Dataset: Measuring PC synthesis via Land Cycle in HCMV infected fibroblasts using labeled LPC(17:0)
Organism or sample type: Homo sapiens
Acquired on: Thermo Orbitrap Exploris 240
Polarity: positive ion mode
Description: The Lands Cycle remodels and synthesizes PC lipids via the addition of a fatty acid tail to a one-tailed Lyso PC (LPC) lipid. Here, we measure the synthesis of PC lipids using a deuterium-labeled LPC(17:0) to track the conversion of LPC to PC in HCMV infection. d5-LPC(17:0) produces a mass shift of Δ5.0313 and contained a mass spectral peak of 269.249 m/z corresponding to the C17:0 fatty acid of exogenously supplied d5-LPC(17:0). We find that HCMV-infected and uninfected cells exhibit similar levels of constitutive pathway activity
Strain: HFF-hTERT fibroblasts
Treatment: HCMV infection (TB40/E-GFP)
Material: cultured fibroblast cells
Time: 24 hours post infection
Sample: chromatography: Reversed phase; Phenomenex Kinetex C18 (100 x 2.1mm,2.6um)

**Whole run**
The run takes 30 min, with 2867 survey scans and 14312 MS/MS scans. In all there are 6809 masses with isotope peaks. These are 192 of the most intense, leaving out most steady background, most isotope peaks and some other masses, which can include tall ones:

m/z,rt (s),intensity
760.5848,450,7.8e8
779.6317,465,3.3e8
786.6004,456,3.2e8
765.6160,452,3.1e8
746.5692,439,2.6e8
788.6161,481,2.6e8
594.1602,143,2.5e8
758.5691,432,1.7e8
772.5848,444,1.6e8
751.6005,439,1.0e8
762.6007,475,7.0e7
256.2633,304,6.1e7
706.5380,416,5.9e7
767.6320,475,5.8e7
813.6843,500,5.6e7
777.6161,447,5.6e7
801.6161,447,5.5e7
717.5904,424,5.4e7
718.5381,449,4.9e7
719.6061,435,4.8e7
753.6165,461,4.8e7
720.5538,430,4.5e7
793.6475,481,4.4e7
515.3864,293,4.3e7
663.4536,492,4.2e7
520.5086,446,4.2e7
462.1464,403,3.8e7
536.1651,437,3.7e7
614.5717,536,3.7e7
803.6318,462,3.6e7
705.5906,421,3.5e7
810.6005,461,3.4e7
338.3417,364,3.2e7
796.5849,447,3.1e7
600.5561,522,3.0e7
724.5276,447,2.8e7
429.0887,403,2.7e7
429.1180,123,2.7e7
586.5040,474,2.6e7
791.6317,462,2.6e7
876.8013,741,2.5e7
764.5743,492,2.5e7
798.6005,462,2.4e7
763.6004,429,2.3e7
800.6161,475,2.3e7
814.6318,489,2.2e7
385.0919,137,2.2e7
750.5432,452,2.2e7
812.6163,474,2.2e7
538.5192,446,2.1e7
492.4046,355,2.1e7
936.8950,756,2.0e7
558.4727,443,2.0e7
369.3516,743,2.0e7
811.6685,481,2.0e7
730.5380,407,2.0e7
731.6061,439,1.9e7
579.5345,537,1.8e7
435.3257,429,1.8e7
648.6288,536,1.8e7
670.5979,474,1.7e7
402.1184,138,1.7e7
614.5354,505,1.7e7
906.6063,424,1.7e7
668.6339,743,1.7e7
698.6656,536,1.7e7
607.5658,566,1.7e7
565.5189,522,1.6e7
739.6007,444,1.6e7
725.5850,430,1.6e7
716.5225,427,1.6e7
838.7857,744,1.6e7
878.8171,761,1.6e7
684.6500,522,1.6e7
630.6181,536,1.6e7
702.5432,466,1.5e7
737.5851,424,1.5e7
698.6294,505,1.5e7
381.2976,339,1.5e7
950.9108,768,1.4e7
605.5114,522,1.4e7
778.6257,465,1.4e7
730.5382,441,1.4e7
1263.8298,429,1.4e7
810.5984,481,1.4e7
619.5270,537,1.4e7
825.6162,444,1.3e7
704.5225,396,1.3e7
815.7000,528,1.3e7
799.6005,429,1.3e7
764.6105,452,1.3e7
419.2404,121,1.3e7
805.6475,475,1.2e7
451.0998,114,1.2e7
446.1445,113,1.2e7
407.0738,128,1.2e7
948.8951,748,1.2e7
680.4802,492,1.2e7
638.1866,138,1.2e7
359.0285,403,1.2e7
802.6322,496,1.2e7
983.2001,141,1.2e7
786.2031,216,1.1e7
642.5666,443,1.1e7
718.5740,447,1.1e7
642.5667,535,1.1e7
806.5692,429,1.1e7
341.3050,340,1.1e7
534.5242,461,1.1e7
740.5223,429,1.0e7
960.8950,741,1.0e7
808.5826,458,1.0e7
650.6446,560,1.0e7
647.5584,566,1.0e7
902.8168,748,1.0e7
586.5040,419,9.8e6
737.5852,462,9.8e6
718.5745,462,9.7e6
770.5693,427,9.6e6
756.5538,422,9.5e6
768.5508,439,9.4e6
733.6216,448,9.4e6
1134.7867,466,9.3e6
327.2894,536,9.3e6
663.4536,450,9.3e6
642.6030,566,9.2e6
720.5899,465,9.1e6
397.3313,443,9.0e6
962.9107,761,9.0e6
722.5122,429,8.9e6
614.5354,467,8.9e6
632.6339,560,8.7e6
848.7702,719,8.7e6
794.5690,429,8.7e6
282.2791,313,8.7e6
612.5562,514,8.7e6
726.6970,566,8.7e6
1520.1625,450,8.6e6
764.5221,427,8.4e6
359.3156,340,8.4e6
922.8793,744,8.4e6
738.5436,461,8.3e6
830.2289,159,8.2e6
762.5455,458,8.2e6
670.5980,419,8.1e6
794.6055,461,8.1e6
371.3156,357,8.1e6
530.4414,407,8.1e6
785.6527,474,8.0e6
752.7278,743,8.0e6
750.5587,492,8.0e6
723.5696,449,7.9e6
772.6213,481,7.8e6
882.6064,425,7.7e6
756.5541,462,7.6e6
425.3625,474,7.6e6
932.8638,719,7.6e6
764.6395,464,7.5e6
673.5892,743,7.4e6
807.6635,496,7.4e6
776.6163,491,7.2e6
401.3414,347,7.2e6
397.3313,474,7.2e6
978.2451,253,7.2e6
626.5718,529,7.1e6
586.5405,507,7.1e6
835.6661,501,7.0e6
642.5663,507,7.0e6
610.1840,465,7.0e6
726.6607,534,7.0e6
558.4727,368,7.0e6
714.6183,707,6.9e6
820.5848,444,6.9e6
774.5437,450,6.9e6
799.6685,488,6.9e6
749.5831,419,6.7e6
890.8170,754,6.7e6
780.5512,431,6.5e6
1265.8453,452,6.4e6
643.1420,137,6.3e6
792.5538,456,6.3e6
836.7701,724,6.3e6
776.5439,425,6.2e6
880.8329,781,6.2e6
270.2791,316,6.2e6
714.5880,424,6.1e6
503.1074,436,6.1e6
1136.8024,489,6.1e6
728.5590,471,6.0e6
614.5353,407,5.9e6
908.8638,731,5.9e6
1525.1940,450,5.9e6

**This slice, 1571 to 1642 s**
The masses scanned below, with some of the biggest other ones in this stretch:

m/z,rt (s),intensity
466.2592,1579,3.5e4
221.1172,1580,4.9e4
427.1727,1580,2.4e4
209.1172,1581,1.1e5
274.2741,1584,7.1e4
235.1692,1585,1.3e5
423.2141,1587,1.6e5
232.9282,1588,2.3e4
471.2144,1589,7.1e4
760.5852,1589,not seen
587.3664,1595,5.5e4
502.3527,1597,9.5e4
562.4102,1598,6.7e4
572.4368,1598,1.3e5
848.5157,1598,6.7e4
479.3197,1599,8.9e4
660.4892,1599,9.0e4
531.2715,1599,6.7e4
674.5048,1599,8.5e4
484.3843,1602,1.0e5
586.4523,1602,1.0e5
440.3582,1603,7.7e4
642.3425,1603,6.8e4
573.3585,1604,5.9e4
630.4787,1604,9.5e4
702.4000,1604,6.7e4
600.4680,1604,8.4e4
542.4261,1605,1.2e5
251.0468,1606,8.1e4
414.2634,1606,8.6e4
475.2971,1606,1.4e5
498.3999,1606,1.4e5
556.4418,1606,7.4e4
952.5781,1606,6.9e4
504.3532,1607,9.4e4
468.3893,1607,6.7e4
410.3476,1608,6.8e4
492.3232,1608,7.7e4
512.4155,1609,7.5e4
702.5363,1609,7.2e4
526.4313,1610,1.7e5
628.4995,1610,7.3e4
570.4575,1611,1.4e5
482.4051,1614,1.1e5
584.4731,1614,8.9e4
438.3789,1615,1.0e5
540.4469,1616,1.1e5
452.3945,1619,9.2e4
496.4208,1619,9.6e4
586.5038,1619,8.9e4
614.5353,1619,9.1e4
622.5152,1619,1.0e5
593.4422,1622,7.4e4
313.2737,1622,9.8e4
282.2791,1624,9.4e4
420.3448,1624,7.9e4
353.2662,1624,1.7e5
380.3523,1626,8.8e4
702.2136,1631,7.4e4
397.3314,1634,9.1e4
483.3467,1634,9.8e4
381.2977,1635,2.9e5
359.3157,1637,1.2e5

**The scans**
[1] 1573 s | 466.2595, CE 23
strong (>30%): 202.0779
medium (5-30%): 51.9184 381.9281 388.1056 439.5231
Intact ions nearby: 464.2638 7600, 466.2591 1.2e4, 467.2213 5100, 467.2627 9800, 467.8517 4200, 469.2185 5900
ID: No confident formula. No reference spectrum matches.

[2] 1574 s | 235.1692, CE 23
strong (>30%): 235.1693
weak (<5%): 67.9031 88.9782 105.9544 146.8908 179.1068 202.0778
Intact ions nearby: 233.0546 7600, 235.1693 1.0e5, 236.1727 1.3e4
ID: Tentative composition C15H23O2+.

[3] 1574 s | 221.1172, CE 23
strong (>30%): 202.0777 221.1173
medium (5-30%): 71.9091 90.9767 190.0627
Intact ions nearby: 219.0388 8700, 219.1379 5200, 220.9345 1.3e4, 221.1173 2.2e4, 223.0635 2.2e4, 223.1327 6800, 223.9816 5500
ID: Tentative composition C13H17O3+.

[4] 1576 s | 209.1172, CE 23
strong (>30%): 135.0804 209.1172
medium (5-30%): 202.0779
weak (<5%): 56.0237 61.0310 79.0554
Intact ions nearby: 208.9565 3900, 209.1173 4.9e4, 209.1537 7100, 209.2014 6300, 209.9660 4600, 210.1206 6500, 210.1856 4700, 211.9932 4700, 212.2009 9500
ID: The ion is C12H17O3+.
Peaks:
  135.0804 C9H11O+ (loss of C3H6O2)
  209.1172 precursor

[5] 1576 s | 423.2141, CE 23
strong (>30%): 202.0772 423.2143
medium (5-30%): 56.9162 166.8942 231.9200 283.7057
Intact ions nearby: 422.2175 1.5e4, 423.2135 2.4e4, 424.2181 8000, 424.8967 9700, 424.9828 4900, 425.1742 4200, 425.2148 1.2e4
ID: Candidate ion formulas, none certain: C20H36ClO7+ 0.18. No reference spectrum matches.

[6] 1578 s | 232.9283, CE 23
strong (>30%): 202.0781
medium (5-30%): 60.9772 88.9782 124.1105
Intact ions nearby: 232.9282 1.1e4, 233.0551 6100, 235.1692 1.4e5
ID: Tentative composition C5H3ClNaO5S+. Another ion of the same compound would help confirm this.

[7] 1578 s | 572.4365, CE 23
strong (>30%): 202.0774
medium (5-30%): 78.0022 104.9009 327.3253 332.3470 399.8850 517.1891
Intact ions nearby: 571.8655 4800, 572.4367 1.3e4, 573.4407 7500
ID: Tentative composition C28H62NO10+. This scan alone may not settle the call.

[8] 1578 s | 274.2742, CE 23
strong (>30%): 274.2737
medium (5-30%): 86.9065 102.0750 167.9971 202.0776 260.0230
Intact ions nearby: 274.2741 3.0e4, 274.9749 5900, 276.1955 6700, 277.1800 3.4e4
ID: Tentative composition C16H36NO2+.

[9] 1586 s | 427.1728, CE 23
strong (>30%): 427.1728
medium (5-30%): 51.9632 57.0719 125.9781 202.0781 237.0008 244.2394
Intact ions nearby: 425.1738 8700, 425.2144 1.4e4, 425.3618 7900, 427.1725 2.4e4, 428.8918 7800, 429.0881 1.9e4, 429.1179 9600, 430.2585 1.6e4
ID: Candidate ion formulas, none certain: C17H32O10P+ 0.14. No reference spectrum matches.

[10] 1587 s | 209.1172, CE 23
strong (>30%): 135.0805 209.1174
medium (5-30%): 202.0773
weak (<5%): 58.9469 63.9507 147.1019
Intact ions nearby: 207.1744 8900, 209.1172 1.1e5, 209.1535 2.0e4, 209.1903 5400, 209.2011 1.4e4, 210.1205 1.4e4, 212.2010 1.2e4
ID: The ion is C12H17O3+.
Peaks:
  135.0805 C9H11O+ (loss of C3H6O2)
  209.1174 precursor

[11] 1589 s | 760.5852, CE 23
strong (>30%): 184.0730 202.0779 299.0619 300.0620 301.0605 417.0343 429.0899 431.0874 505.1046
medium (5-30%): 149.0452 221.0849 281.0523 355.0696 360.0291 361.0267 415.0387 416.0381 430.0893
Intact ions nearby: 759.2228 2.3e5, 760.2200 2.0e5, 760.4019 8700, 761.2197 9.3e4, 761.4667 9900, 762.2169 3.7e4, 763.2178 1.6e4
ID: phosphatidylcholine; PC 34:1; C42H82NO8P; [M+H]+.
Peaks:
  149.0452 C5H9O5+
  184.0730 C5H15NO4P+

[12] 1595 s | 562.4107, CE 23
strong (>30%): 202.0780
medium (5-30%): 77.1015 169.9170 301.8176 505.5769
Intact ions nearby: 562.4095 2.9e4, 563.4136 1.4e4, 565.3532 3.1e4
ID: Candidate ion formulas, none certain: C33H56NO6+ 0.18. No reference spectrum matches.

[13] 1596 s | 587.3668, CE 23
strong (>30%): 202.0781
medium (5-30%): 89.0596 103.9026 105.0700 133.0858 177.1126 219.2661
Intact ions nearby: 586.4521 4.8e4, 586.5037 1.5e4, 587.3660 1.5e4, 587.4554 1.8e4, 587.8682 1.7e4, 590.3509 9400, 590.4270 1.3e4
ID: Candidate ion formulas, none certain: C31H52N2NaO7+ 0.30. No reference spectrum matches. The spectrum may be mixed.

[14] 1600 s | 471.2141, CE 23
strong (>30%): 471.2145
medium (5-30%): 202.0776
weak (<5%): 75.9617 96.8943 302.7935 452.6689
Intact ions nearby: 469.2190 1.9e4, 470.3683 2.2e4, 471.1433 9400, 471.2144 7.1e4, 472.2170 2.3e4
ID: No confident formula. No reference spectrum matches.

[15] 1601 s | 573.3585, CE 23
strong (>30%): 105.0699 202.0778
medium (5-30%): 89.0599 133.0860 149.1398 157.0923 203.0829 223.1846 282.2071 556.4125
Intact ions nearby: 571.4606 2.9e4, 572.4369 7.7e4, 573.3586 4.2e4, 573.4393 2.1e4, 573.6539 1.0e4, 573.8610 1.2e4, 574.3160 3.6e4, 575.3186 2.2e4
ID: No confident formula. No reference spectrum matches. The spectrum may be mixed.

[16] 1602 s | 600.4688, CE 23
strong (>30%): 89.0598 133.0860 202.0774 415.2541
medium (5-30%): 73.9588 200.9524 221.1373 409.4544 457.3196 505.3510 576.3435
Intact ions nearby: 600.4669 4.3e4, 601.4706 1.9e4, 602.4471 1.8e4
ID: The ion is C30H66NO10+.

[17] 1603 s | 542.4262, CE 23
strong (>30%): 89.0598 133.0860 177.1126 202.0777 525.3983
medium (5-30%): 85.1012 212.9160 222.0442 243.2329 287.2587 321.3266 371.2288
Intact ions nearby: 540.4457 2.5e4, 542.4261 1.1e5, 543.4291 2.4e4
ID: The ion is C27H60NO9+. Class: Organooxygen compounds.
Peaks:
  85.1012 C6H13+
  89.0598 C4H9O2+
  133.0860 C6H13O3+
  177.1126 C8H17O4+
  287.2587 C17H35O3+
  525.3983 C27H57O9+ (loss of NH3)

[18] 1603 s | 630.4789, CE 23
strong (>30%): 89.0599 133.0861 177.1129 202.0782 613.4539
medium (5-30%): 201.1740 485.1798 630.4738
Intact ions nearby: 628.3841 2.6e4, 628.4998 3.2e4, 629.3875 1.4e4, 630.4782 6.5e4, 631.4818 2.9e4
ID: Tentative composition C31H68NO11+.
Peaks:
  89.0599 C4H9O2+
  133.0861 C6H13O3+
  177.1129 C8H17O4+
  630.4738 precursor

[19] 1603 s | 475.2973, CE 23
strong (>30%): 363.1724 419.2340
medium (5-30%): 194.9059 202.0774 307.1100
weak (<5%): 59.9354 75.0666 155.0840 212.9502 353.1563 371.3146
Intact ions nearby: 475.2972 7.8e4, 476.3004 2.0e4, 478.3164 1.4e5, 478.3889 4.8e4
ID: Tentative composition C28H44O4P+. Class: Organic phosphoric acids and derivatives.
Peaks:
  155.0840 C5H16O3P+
  307.1100 C16H20O4P+
  363.1724 C20H28O4P+
  419.2340 C24H36O4P+ (loss of C4H8)
Structure candidates for C28H43O4P [M+H]+, most likely first:
  bis(2,4-ditert-butylphenyl) hydrogen phosphate, CC(C)(C)c1ccc(OP(=O)(O)Oc2ccc(C(C)(C)C)cc2C(C)(C)C)c(C(C)(C)C)c1, p=0.16
  CC(C)(C)CC(C)(C)c1ccc(OP(=O)(O)Oc2ccc(C(C)(C)CC(C)(C)C)cc2)cc1, p=0.13
  something else, p=0.71

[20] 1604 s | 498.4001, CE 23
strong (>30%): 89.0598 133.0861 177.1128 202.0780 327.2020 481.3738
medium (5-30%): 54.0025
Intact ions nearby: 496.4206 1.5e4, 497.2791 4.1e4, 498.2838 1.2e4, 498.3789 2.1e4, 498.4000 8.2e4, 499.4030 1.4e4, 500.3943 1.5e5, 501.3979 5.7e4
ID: The ion is C25H56NO8+. Class: Organooxygen compounds.
Peaks:
  89.0598 C4H9O2+
  133.0861 C6H13O3+
  177.1128 C8H17O4+
  327.2020 C14H31O8+
  481.3738 C25H53O8+ (loss of NH3)

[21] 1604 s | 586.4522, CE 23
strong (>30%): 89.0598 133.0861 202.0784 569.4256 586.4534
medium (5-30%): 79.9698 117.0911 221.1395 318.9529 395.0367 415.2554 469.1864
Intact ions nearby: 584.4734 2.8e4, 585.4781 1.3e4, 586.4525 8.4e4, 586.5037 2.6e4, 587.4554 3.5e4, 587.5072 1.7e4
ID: Tentative composition C29H64NO10+.
Peaks:
  89.0598 C4H9O2+
  117.0911 C6H13O2+
  133.0861 C6H13O3+
  569.4256 C29H61O10+ (loss of NH3)
  586.4534 precursor
Structure candidates for C29H60O10 [M+NH4]+, most likely first:
  CCCCCCCCCCCOCCOCCOCCOCCOCCOCCOCCOCCOCCO, p=0.20
  something else, p=0.80

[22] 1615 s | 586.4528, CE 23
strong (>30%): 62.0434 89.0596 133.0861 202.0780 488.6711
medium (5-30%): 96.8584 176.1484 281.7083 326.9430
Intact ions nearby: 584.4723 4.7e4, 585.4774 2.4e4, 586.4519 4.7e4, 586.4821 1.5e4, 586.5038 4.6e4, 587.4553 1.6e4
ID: The ion is C29H64NO10+. This scan alone may not settle the call. The spectrum may be mixed.

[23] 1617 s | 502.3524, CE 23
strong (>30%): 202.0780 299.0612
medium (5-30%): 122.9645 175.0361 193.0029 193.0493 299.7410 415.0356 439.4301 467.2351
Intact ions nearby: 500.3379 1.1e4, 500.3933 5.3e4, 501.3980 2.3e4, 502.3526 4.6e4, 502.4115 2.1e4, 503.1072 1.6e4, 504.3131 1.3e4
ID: Reads as siloxane background ion. This scan alone may not settle the call.

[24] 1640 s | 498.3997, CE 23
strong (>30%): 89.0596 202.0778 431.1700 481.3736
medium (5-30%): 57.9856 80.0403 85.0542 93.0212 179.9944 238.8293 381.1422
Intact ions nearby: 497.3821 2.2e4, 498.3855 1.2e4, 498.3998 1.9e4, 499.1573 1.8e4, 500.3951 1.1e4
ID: Tentative composition C25H56NO8+. The call may need more than this one scan.

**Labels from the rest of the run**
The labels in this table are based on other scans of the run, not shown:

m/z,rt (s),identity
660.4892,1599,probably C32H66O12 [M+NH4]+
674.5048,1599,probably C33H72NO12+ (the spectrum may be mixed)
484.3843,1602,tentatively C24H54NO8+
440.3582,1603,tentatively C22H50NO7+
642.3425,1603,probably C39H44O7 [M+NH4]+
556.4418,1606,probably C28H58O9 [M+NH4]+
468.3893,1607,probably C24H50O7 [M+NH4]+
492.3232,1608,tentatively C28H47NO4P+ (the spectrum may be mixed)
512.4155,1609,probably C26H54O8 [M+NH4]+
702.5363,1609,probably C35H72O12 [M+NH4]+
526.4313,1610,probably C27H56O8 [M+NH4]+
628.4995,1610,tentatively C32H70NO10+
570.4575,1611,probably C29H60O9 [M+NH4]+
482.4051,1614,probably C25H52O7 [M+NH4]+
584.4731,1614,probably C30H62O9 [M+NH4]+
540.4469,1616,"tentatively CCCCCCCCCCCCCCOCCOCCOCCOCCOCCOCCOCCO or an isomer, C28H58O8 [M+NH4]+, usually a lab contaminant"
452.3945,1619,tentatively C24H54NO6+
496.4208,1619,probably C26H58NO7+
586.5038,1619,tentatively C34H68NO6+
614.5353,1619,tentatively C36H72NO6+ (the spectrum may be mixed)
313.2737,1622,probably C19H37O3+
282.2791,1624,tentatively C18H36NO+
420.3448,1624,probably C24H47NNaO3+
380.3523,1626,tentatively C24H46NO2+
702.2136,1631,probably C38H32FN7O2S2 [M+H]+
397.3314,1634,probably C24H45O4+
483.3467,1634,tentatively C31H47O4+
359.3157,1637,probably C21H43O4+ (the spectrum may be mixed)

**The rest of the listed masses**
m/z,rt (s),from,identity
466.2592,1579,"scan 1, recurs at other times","unknown (perhaps background, or a peak's tail)"
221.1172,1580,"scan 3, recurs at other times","tentatively C13H17O3+ (perhaps background, or a peak's tail)"
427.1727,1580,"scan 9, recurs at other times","unknown (perhaps background, or a peak's tail)"
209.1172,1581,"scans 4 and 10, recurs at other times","C12H17O3+ (perhaps background, or a peak's tail)"
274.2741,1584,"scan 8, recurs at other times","tentatively C16H36NO2+ (perhaps background, or a peak's tail)"
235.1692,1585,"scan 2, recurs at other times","tentatively C15H23O2+ (perhaps background, or a peak's tail)"
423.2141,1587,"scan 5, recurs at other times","unknown (perhaps background, or a peak's tail)"
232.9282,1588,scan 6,tentatively C5H3ClNaO5S+
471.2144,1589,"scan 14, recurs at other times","unknown (perhaps background, or a peak's tail)"
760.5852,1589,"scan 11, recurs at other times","PC 34:1, C42H82NO8P [M+H]+ (not in the survey scan, so doubtful) (perhaps background, or a peak's tail)"
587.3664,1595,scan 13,unknown
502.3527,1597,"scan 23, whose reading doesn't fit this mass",unknown
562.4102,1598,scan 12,unknown
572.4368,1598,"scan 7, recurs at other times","tentatively C28H62NO10+ (perhaps background, or a peak's tail)"
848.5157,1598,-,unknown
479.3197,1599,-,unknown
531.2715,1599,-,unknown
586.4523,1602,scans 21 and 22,tentatively C29H64NO10+
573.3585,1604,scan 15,unknown
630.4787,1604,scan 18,tentatively C31H68NO11+
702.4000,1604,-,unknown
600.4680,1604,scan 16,probably C30H66NO10+
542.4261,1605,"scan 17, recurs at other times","C27H60NO9+ (perhaps background, or a peak's tail)"
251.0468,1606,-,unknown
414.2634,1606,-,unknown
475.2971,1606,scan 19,tentatively C28H44O4P+
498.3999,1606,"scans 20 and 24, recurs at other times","C25H56NO8+ (perhaps background, or a peak's tail)"
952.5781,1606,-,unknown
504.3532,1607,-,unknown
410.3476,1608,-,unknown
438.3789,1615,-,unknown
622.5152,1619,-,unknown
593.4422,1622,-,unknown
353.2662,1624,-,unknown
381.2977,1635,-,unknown